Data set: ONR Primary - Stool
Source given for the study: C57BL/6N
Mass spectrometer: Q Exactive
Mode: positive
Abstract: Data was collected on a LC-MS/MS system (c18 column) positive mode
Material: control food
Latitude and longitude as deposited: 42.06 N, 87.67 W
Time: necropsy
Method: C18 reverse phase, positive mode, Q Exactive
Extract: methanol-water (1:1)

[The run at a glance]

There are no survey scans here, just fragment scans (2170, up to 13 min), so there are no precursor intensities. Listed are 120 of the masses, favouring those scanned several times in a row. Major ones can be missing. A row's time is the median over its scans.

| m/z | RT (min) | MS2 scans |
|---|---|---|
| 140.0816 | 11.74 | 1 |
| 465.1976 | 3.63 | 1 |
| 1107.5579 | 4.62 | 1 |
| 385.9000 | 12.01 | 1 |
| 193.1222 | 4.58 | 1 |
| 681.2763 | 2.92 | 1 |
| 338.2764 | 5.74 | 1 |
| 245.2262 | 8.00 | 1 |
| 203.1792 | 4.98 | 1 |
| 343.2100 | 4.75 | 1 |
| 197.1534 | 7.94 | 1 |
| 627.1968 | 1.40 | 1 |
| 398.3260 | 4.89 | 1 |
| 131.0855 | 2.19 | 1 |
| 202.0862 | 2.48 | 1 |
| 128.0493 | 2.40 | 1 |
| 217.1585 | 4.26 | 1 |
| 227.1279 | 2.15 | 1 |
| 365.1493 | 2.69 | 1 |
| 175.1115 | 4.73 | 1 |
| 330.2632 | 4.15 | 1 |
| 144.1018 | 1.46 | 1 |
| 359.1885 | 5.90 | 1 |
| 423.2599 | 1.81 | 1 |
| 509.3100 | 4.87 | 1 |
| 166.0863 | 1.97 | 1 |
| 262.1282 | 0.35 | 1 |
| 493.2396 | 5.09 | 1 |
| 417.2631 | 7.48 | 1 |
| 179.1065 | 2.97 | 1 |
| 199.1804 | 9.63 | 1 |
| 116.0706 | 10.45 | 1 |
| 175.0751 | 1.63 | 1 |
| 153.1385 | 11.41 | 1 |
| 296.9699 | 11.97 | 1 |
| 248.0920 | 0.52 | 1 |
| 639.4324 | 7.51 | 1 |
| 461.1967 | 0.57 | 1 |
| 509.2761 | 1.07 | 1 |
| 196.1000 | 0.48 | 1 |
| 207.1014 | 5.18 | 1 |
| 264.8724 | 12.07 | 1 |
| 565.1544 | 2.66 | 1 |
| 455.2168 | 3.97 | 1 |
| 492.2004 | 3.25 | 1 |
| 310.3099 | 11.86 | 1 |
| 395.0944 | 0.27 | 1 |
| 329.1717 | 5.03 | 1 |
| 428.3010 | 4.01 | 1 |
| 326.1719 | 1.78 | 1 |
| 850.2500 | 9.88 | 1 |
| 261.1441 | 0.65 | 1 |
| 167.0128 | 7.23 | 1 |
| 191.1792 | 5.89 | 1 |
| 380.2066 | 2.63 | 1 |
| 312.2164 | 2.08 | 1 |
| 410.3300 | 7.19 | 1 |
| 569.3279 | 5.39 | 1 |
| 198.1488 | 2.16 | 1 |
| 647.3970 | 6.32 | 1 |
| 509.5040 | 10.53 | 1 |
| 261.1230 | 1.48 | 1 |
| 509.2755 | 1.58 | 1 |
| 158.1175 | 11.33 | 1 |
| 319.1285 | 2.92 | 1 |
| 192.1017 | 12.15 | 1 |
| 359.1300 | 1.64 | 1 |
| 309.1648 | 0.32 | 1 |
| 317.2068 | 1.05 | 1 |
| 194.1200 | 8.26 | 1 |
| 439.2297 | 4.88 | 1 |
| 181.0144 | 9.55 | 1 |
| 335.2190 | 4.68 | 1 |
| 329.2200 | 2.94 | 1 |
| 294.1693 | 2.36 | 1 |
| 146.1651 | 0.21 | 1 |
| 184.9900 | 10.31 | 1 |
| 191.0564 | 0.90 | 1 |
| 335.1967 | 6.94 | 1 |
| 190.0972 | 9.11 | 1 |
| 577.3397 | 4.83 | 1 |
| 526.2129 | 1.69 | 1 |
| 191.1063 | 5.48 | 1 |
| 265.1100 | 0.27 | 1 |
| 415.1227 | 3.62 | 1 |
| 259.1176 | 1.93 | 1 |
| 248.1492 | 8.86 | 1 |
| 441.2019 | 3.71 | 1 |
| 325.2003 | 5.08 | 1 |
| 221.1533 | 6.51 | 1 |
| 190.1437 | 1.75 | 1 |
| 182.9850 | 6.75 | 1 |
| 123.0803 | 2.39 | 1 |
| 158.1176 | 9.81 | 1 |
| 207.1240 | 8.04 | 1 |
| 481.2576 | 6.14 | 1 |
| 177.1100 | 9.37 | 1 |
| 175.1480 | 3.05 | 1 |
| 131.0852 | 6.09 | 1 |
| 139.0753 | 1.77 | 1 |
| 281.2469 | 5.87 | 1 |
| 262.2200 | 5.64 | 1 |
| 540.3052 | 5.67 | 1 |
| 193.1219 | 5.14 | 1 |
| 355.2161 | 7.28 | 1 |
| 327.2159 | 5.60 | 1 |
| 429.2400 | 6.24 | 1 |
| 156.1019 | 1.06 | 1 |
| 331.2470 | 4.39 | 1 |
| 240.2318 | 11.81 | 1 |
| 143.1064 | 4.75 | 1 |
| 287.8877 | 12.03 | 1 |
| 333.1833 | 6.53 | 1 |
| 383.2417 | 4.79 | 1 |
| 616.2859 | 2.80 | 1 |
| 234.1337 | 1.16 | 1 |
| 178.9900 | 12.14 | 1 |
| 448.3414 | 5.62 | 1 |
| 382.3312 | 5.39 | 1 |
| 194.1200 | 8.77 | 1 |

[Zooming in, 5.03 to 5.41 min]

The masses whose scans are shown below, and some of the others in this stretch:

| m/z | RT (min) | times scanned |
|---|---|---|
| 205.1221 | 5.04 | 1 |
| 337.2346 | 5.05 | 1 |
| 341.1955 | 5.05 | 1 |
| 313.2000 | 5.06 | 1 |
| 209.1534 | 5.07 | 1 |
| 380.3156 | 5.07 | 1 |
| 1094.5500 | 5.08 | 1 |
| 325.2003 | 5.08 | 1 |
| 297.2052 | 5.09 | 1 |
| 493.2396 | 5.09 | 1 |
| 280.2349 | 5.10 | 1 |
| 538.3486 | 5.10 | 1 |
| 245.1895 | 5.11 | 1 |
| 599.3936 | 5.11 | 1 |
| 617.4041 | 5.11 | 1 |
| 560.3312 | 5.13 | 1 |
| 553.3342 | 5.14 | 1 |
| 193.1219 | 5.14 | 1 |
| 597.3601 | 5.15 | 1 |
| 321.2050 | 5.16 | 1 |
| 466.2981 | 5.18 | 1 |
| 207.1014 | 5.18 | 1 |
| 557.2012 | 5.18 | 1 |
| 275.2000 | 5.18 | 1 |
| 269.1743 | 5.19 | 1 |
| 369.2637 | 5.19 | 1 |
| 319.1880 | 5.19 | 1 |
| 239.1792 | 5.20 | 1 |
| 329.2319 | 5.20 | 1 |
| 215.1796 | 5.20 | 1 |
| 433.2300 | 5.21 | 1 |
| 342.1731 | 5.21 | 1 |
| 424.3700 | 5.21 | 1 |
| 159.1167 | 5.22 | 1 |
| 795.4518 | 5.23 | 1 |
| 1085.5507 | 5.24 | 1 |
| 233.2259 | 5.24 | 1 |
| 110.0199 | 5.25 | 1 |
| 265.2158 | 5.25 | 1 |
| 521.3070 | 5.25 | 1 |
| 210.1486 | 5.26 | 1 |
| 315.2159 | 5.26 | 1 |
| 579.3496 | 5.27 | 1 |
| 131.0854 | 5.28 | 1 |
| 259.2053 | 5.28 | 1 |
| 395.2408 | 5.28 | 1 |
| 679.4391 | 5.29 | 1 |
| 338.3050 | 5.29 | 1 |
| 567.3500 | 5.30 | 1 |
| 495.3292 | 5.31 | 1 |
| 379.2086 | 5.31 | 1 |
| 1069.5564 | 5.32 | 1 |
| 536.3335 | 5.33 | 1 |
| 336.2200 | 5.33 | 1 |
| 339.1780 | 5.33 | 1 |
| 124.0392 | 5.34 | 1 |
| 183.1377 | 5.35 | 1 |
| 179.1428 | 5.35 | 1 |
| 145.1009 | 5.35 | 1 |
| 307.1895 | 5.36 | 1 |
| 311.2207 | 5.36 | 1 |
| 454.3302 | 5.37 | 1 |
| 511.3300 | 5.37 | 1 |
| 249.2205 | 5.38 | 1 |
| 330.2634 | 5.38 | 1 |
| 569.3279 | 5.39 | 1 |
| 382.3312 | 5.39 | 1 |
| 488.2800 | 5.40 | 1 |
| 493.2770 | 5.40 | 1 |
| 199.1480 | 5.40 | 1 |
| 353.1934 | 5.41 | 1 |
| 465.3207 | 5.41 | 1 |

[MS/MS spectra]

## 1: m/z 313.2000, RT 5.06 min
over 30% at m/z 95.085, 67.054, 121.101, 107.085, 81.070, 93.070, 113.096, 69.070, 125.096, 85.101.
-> Ion formula probably C17H29O5+. Confidence 0.81.
Peak formulas, by exact mass: m/z 67.054 C5H7+; m/z 69.070 C5H9+; m/z 81.070 C6H9+; m/z 85.101 C6H13+; m/z 93.070 C7H9+; m/z 95.085 C7H11+; m/z 107.085 C8H11+; m/z 113.096 C7H13O+; m/z 121.101 C9H13+; m/z 125.096 C8H13O+

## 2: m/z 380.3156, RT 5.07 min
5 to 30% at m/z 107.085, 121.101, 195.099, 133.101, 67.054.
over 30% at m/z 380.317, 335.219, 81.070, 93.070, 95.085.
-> The ion is C23H42NO3+. Confidence 0.99.
Peak formulas, by exact mass: m/z 67.054 C5H7+; m/z 81.070 C6H9+; m/z 93.070 C7H9+; m/z 95.085 C7H11+; m/z 107.085 C8H11+; m/z 121.101 C9H13+; m/z 133.101 C10H13+; m/z 380.317 C23H42NO3+ precursor

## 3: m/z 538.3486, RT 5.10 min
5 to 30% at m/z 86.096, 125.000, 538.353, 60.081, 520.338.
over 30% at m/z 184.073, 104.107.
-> [M+H]+ of LPC 18:1;O, C26H52NO8P. Confidence 0.91.
Peak formulas, by exact mass: m/z 60.081 C3H10N+; m/z 86.096 C5H12N+; m/z 104.107 C5H14NO+; m/z 125.000 C2H6O4P+; m/z 184.073 C5H15NO4P+; m/z 520.338 C26H51NO7P+ (H2O lost); m/z 538.353 C26H53NO8P+ precursor

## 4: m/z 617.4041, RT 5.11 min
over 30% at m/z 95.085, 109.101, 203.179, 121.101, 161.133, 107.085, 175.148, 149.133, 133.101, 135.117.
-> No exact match. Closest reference: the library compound, CC(=O)OCC1(C)C(OC(C)=O)CCC2(C)CC3CCC4=C(CC(=O)C5C4(C)CCC(OC(C)=O)C5(C)C)CC3(C)CC21 ([M+H]+ 599.3942), shifted by +18.0106 (+H2O). That gives C36H57O8+. Suggests water added: a hydrated form, or a less dehydrated ion of the same compound.
Peak formulas, by exact mass: m/z 95.085 C7H11+; m/z 107.085 C8H11+; m/z 109.101 C8H13+; m/z 121.101 C9H13+; m/z 133.101 C10H13+; m/z 135.117 C10H15+; m/z 149.133 C11H17+; m/z 161.133 C12H17+; m/z 175.148 C13H19+; m/z 203.179 C15H23+

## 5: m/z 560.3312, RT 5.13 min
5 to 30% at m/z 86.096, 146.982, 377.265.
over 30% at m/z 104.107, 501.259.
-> Comes out with scan 3, and the two masses fit one molecule, C26H52NO8P, as [M+H]+ there and [M+Na]+ here. Probably LPC 18:1;O, C26H52NO8P, as [M+Na]+. Confidence 0.88.
Peak formulas, by exact mass: m/z 86.096 C5H12N+; m/z 104.107 C5H14NO+; m/z 146.982 C2H5NaO4P+; m/z 377.265 C21H38NaO4+; m/z 501.259 C23H43NaO8P+ (C3H9N lost)

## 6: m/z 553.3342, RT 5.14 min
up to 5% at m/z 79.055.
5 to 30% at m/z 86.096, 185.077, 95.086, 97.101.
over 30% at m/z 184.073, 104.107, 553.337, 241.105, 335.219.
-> Low-mass fragments fit 104.107 C5H14NO+, 97.101 C7H13+, 95.086 C7H11+, 86.096 C5H12N+. Possible markers: 104.107 (choline).

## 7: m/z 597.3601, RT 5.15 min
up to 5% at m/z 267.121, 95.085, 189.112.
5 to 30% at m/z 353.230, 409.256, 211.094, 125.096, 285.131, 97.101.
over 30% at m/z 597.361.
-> Ion C30H54NaO10+, likely [M+Na]+ of C30H54O10; structure open. Confidence 0.84.
Peak formulas, by exact mass: m/z 95.085 C7H11+; m/z 97.101 C7H13+; m/z 125.096 C8H13O+; m/z 189.112 C9H17O4+; m/z 211.094 C9H16NaO4+; m/z 267.121 C12H20NaO5+; m/z 285.131 C12H22NaO6+; m/z 353.230 C18H34NaO5+; m/z 409.256 C21H38NaO6+; m/z 597.361 C30H54NaO10+ precursor

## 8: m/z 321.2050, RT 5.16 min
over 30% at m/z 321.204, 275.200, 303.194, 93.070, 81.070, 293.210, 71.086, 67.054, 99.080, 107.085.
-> Precursor loses H2O to 303.194, CO to 293.210, CH2O2 to 275.200. Low-mass fragments fit 107.085 C8H11+, 99.080 C6H11O+, 93.070 C7H9+, 81.070 C6H9+, 71.086 C5H11+, 67.054 C5H7+.

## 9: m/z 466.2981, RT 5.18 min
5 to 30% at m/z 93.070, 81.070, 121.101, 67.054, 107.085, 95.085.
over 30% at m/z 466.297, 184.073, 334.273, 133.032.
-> The ion is best explained as C26H44NO4S+.
Peak formulas, by exact mass: m/z 67.054 C5H7+; m/z 81.070 C6H9+; m/z 93.070 C7H9+; m/z 95.085 C7H11+; m/z 107.085 C8H11+; m/z 121.101 C9H13+; m/z 133.032 C5H9O2S+; m/z 334.273 C21H36NO2+; m/z 466.297 C26H44NO4S+ precursor

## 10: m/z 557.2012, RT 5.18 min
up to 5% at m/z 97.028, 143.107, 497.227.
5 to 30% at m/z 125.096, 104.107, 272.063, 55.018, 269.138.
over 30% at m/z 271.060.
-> Low-mass fragments fit 125.096 C8H13O+, 104.107 C5H14NO+, 55.018 C3H3O+.

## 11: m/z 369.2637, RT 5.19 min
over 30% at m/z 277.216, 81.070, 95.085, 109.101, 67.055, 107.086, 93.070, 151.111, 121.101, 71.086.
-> Ion formula probably C21H37O5+. Confidence 0.80.
Peak formulas, by exact mass: m/z 67.055 C5H7+; m/z 71.086 C5H11+; m/z 81.070 C6H9+; m/z 93.070 C7H9+; m/z 95.085 C7H11+; m/z 107.086 C8H11+; m/z 109.101 C8H13+; m/z 121.101 C9H13+; m/z 151.111 C10H15O+; m/z 277.216 C18H29O2+ (C3H8O3 lost)

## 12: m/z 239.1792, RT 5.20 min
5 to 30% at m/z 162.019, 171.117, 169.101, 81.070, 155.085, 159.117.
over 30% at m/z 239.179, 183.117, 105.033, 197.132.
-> The ion is C18H23+. Confidence 0.98.
Peak formulas, by exact mass: m/z 81.070 C6H9+; m/z 155.085 C12H11+ (C6H12 lost); m/z 159.117 C12H15+ (C6H8 lost); m/z 169.101 C13H13+ (C5H10 lost); m/z 171.117 C13H15+ (C5H8 lost); m/z 183.117 C14H15+ (C4H8 lost); m/z 197.132 C15H17+ (C3H6 lost); m/z 239.179 C18H23+ precursor

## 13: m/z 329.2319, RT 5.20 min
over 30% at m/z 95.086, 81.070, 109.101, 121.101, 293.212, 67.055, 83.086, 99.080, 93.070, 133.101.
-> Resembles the [M+H]+ spectrum of FA 18:2;O (m/z 297.2424); the precursor differs by +O2. Formula C18H32O5, [M+H]+. The scaffold is a hypothesis.
Peak formulas, by exact mass: m/z 67.055 C5H7+; m/z 81.070 C6H9+; m/z 83.086 C6H11+; m/z 93.070 C7H9+; m/z 95.086 C7H11+; m/z 99.080 C6H11O+; m/z 109.101 C8H13+; m/z 121.101 C9H13+; m/z 133.101 C10H13+

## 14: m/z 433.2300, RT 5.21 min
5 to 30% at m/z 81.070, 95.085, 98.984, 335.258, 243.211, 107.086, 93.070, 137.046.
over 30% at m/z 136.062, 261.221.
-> Low-mass fragments fit 137.046 C5H5N4O+, 136.062 C5H6N5+, 107.086 C8H11+, 95.085 C7H11+, 93.070 C7H9+, 81.070 C6H9+. Possible markers: 136.062 (protonated adenine).

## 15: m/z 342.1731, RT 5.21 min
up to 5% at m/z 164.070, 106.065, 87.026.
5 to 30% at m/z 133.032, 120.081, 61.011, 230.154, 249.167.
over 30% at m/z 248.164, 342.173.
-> Ion formula probably C17H28NO4S+. Confidence 0.59.
Peak formulas, by exact mass: m/z 61.011 C2H5S+; m/z 120.081 C8H10N+; m/z 133.032 C5H9O2S+; m/z 230.154 C15H20NO+; m/z 248.164 C15H22NO2+ (C2H6O2S lost); m/z 342.173 C17H28NO4S+ precursor

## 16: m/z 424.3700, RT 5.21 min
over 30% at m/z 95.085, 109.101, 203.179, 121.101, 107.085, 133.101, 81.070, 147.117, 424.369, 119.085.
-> Low-mass fragments fit 147.117 C11H15+, 133.101 C10H13+, 121.101 C9H13+, 119.085 C9H11+, 109.101 C8H13+, 107.085 C8H11+, 95.085 C7H11+, 81.070 C6H9+. Tentative formulas, best first: C27H51ClN+ 0.08.

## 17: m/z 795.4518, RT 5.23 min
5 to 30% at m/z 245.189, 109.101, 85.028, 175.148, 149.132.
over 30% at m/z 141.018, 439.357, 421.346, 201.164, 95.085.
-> Tentative: Olean-12-en-28-oic acid, 3-[(3-O-beta-D-glucopyranosyl-beta-D-glucopyranuronosyl)oxy]-, (3beta)- (C42H66O14, [M+H]+), CC1(C)CCC2(C(=O)O)CCC3(C)C(=CCC4C5(C)CCC(OC6OC(C(=O)O)C(O)C(OC7OC(CO)C(O)C(O)C7O)C6O)C(C)(C)C5CCC43C)C2C1, or a close isomer. Could also be Wedelin (CC1(C)CCC2(C(=O)OC3OC(CO)C(O)C(O)C3O)CCC3(C)C(=CCC4C5(C)CCC(OC6OC(C(=O)O)C(O)C(O)C6O)C(C)(C)C5CCC43C)C2C1).
Peak formulas, by exact mass: m/z 85.028 C4H5O2+; m/z 95.085 C7H11+; m/z 109.101 C8H13+; m/z 141.018 C6H5O4+; m/z 149.132 C11H17+; m/z 175.148 C13H19+; m/z 201.164 C15H21+; m/z 439.357 C30H47O2+

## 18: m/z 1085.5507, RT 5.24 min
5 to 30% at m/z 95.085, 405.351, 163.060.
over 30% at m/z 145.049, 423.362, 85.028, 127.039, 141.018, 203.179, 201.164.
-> The ion is C54H85O22+. Confidence 0.98.
Peak formulas, by exact mass: m/z 85.028 C4H5O2+; m/z 95.085 C7H11+; m/z 127.039 C6H7O3+; m/z 141.018 C6H5O4+; m/z 145.049 C6H9O4+; m/z 163.060 C6H11O5+; m/z 201.164 C15H21+; m/z 203.179 C15H23+; m/z 405.351 C30H45+; m/z 423.362 C30H47O+

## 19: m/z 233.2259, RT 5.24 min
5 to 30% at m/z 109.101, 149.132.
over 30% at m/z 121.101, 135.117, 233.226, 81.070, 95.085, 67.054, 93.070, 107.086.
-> The ion is C17H29+. Confidence 1.00.
Peak formulas, by exact mass: m/z 67.054 C5H7+; m/z 81.070 C6H9+; m/z 93.070 C7H9+; m/z 95.085 C7H11+; m/z 107.086 C8H11+; m/z 109.101 C8H13+; m/z 121.101 C9H13+; m/z 135.117 C10H15+ (C7H14 lost); m/z 149.132 C11H17+ (C6H12 lost); m/z 233.226 C17H29+ precursor

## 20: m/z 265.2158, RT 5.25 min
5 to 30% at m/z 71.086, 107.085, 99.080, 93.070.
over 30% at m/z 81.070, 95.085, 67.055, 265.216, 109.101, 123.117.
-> The ion is C17H29O2+. Confidence 1.00.
Peak formulas, by exact mass: m/z 67.055 C5H7+; m/z 71.086 C5H11+; m/z 81.070 C6H9+; m/z 93.070 C7H9+; m/z 95.085 C7H11+; m/z 99.080 C6H11O+; m/z 107.085 C8H11+; m/z 109.101 C8H13+; m/z 123.117 C9H15+; m/z 265.216 C17H29O2+ precursor

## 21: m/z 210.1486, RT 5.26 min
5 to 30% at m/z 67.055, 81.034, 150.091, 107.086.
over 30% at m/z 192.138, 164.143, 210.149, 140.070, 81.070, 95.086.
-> Ion C12H20NO2+, likely [M+H]+ of C12H19NO2; structure open. Confidence 0.80.
Peak formulas, by exact mass: m/z 67.055 C5H7+; m/z 81.034 C5H5O+; m/z 81.070 C6H9+; m/z 95.086 C7H11+; m/z 107.086 C8H11+; m/z 140.070 C7H10NO2+ (C5H10 lost); m/z 150.091 C9H12NO+ (C3H8O lost); m/z 164.143 C11H18N+ (CH2O2 lost); m/z 192.138 C12H18NO+ (H2O lost); m/z 210.149 C12H20NO2+ precursor

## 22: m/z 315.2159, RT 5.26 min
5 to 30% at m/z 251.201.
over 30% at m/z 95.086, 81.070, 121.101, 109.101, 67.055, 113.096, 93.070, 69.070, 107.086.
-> The ion is C17H31O5+. Confidence 1.00.
Peak formulas, by exact mass: m/z 67.055 C5H7+; m/z 69.070 C5H9+; m/z 81.070 C6H9+; m/z 93.070 C7H9+; m/z 95.086 C7H11+; m/z 107.086 C8H11+; m/z 109.101 C8H13+; m/z 113.096 C7H13O+; m/z 121.101 C9H13+; m/z 251.201 C16H27O2+ (CH2O2 + H2O lost)

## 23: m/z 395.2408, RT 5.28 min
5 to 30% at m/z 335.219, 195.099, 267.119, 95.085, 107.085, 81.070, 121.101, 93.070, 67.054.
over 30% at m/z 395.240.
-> Ion C20H36NaO6+, likely [M+Na]+ of C20H36O6; structure open. Confidence 0.91.
Peak formulas, by exact mass: m/z 67.054 C5H7+; m/z 81.070 C6H9+; m/z 93.070 C7H9+; m/z 95.085 C7H11+; m/z 107.085 C8H11+; m/z 121.101 C9H13+; m/z 195.099 C9H16NaO3+; m/z 267.119 C12H20NaO5+; m/z 335.219 C18H32NaO4+ (C2H4O2 lost); m/z 395.240 C20H36NaO6+ precursor

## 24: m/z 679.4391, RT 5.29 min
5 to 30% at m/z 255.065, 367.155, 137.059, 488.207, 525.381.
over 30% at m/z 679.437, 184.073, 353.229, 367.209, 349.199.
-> Not annotated.

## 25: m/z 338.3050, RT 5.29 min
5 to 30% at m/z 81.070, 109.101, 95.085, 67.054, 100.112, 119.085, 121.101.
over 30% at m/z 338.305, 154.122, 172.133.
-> Ion formula probably C21H40NO2+. Confidence 0.79.
Peak formulas, by exact mass: m/z 67.054 C5H7+; m/z 81.070 C6H9+; m/z 95.085 C7H11+; m/z 100.112 C6H14N+; m/z 109.101 C8H13+; m/z 119.085 C9H11+; m/z 121.101 C9H13+; m/z 154.122 C9H16NO+; m/z 172.133 C9H18NO2+; m/z 338.305 C21H40NO2+ precursor

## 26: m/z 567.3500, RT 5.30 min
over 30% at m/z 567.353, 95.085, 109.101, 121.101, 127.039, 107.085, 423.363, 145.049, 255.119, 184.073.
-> Low-mass fragments fit 145.049 C6H9O4+, 127.039 C6H7O3+, 121.101 C9H13+, 109.101 C8H13+, 107.085 C8H11+, 95.085 C7H11+.

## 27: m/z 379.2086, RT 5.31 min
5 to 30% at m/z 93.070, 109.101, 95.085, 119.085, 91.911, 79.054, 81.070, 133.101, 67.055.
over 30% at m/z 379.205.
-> Low-mass fragments fit 133.101 C10H13+, 119.085 C9H11+, 109.101 C8H13+, 95.085 C7H11+, 93.070 C7H9+, 81.070 C6H9+, 79.054 C6H7+, 67.055 C5H7+. Tentative formulas, best first: C19H32NaO6+ 0.13.

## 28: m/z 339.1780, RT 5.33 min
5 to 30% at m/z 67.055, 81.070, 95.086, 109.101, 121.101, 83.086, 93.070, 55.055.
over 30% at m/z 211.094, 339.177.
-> Low-mass fragments fit 121.101 C9H13+, 109.101 C8H13+, 95.086 C7H11+, 93.070 C7H9+, 83.086 C6H11+, 81.070 C6H9+, 67.055 C5H7+, 55.055 C4H7+. Tentative formulas, best first: C16H28NaO6+ 0.16.

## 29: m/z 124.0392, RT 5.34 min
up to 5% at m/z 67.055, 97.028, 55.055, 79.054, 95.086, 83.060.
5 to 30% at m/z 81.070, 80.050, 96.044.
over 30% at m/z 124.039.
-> Ion C6H6NO2+, likely [M+H]+ of C6H5NO2; structure open.

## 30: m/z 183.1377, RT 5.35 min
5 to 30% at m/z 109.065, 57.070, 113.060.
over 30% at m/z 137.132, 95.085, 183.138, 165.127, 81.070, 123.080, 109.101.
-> Ion C11H19O2+, likely [M+H]+ of C11H18O2; structure open. Confidence 0.82.
Peak formulas, by exact mass: m/z 57.070 C4H9+; m/z 81.070 C6H9+; m/z 95.085 C7H11+ (C4H8O2 lost); m/z 109.065 C7H9O+ (C4H10O lost); m/z 109.101 C8H13+ (C3H6O2 lost); m/z 113.060 C6H9O2+ (C5H10 lost); m/z 123.080 C8H11O+ (C3H8O lost); m/z 137.132 C10H17+ (CH2O2 lost); m/z 165.127 C11H17O+ (H2O lost); m/z 183.138 C11H19O2+ precursor

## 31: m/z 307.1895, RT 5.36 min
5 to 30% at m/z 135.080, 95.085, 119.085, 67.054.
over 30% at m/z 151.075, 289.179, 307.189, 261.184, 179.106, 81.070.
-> [M+H]+ of C18H26O4; best candidate, uncertain: 5'-Carboxy-gamma-chromanol, Cc1c(O)cc2c(c1C)OC(C)(CCCC(C)C(=O)O)CC2. Confidence 0.58.
Peak formulas, by exact mass: m/z 67.054 C5H7+; m/z 81.070 C6H9+; m/z 95.085 C7H11+; m/z 119.085 C9H11+; m/z 135.080 C9H11O+; m/z 151.075 C9H11O2+; m/z 179.106 C11H15O2+; m/z 261.184 C17H25O2+ (CH2O2 lost); m/z 289.179 C18H25O3+ (H2O lost); m/z 307.189 C18H27O4+ precursor
Candidates for C18H26O4 [M+H]+, with the chance of each: 5'-Carboxy-gamma-chromanol, Cc1c(O)cc2c(c1C)OC(C)(CCCC(C)C(=O)O)CC2, p=58%; other, p=42%

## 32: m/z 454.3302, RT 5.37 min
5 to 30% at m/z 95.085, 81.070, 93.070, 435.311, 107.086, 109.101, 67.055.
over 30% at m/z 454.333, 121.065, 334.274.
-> Tentative formulas, best first: C29H44NO3+ 0.80. The first would be C29H43NO3 as [M+H]+. If C29H44NO3+: assigned ions: 334.274 C21H36NO2+, 121.065 C8H9O+, 109.101 C8H13+, 107.086 C8H11+, 95.085 C7H11+, 93.070 C7H9+, 81.070 C6H9+, 67.055 C5H7+.

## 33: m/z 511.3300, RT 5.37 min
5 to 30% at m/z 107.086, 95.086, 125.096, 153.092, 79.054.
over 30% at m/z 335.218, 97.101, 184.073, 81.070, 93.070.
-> Low-mass fragments fit 125.096 C8H13O+, 107.086 C8H11+, 97.101 C7H13+, 95.086 C7H11+, 93.070 C7H9+, 81.070 C6H9+, 79.054 C6H7+.

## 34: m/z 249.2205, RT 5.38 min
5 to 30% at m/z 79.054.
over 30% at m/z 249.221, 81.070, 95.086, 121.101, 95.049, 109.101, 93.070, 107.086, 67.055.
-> The ion is C17H29O+. Confidence 1.00.
Peak formulas, by exact mass: m/z 67.055 C5H7+; m/z 79.054 C6H7+; m/z 81.070 C6H9+; m/z 93.070 C7H9+; m/z 95.049 C6H7O+; m/z 95.086 C7H11+; m/z 107.086 C8H11+; m/z 109.101 C8H13+; m/z 121.101 C9H13+; m/z 249.221 C17H29O+ precursor

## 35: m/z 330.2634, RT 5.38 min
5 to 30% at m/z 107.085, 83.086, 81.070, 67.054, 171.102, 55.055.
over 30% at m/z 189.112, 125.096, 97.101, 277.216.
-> The ion is C18H36NO4+. Confidence 1.00. Likely class: Fatty Acyls.
Peak formulas, by exact mass: m/z 55.055 C4H7+; m/z 67.054 C5H7+; m/z 81.070 C6H9+; m/z 83.086 C6H11+; m/z 97.101 C7H13+; m/z 107.085 C8H11+; m/z 125.096 C8H13O+; m/z 171.102 C9H15O3+; m/z 189.112 C9H17O4+; m/z 277.216 C18H29O2+ (2 H2O + NH3 lost)

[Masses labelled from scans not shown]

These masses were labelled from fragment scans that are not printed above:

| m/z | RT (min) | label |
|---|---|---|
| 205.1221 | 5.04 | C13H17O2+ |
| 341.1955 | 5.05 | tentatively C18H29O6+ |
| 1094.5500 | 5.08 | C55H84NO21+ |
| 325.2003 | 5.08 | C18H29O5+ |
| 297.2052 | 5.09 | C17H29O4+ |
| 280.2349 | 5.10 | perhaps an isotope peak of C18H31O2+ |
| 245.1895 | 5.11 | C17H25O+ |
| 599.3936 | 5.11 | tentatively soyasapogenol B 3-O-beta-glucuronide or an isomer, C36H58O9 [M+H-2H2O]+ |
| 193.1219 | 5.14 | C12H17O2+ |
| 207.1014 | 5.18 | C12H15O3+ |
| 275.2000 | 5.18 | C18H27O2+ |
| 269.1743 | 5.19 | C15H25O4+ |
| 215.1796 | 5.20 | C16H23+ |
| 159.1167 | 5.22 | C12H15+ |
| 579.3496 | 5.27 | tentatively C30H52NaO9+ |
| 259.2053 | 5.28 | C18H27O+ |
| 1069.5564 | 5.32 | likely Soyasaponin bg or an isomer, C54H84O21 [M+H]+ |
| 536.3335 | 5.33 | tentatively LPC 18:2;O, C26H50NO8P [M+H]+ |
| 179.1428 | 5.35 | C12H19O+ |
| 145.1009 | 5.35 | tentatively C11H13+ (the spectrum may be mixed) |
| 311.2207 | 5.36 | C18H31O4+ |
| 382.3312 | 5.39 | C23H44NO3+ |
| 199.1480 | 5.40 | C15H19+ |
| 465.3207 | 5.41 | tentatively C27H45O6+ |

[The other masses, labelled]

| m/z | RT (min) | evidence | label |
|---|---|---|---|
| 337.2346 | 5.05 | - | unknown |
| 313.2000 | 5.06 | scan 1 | tentatively C17H29O5+ |
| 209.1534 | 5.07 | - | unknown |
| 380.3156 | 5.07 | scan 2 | C23H42NO3+ |
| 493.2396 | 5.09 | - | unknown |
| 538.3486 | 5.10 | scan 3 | LPC 18:1;O, C26H52NO8P [M+H]+ |
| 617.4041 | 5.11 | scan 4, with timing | probably [M+H-H2O]+ of the molecule that gives 599.3936 (tentatively soyasapogenol B 3-O-beta-glucuronide or an isomer) |
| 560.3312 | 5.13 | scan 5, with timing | probably [M+Na]+ of the molecule that gives 538.3486 (LPC 18:1;O) |
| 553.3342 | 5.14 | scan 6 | unknown |
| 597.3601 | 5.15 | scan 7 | probably C30H54O10 [M+Na]+ |
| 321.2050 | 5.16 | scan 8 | unknown |
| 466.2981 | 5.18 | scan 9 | C26H44NO4S+ |
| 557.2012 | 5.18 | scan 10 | unknown |
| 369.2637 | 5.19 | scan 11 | tentatively C21H37O5+ |
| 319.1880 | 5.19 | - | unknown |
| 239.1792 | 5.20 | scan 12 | C18H23+ |
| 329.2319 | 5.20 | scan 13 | probably C18H32O5 [M+H]+ |
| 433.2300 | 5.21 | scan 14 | unknown |
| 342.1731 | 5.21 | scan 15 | tentatively C17H28NO4S+ |
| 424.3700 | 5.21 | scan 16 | unknown |
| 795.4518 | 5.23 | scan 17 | tentatively Olean-12-en-28-oic acid, 3-[(3-O-beta-D-glucopyranosyl-beta-D-glucopyranuronosyl)oxy]-, (3beta)- or an isomer, C42H66O14 [M+H]+ |
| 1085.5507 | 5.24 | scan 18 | C54H85O22+ |
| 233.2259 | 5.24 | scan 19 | C17H29+ |
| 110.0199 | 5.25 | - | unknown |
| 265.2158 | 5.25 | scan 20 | C17H29O2+ |
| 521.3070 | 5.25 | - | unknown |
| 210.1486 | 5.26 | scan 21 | probably C12H19NO2 [M+H]+ |
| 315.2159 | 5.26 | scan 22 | C17H31O5+ |
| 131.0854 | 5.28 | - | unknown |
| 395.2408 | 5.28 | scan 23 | probably C20H36O6 [M+Na]+ |
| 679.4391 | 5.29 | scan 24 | unknown |
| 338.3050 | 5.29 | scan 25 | tentatively C21H40NO2+ |
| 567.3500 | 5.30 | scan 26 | unknown |
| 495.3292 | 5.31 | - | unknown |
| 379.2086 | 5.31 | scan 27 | unknown |
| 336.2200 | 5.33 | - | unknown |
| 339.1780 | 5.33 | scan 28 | unknown |
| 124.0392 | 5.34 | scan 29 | probably C6H5NO2 [M+H]+ |
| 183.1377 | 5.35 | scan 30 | probably C11H18O2 [M+H]+ |
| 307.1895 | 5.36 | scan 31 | tentatively 5'-Carboxy-gamma-chromanol, C18H26O4 [M+H]+ |
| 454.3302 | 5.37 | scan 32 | unknown |
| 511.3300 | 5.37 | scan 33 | unknown |
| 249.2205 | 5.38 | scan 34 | C17H29O+ |
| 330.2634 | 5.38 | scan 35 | C18H36NO4+ |
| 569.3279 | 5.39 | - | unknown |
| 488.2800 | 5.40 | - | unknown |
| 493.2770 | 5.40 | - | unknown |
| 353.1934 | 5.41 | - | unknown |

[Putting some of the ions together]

- At 5.10 min, 2 masses probably come from one molecule, LPC 18:1;O (C26H52NO8P): 538.3486 [M+H]+ and 560.3312 [M+Na]+.
- At 5.11 min, 2 masses probably come from one molecule, tentatively soyasapogenol B 3-O-beta-glucuronide or an isomer (C36H58O9): 599.3936 [M+H-2H2O]+ and 617.4041 [M+H-H2O]+.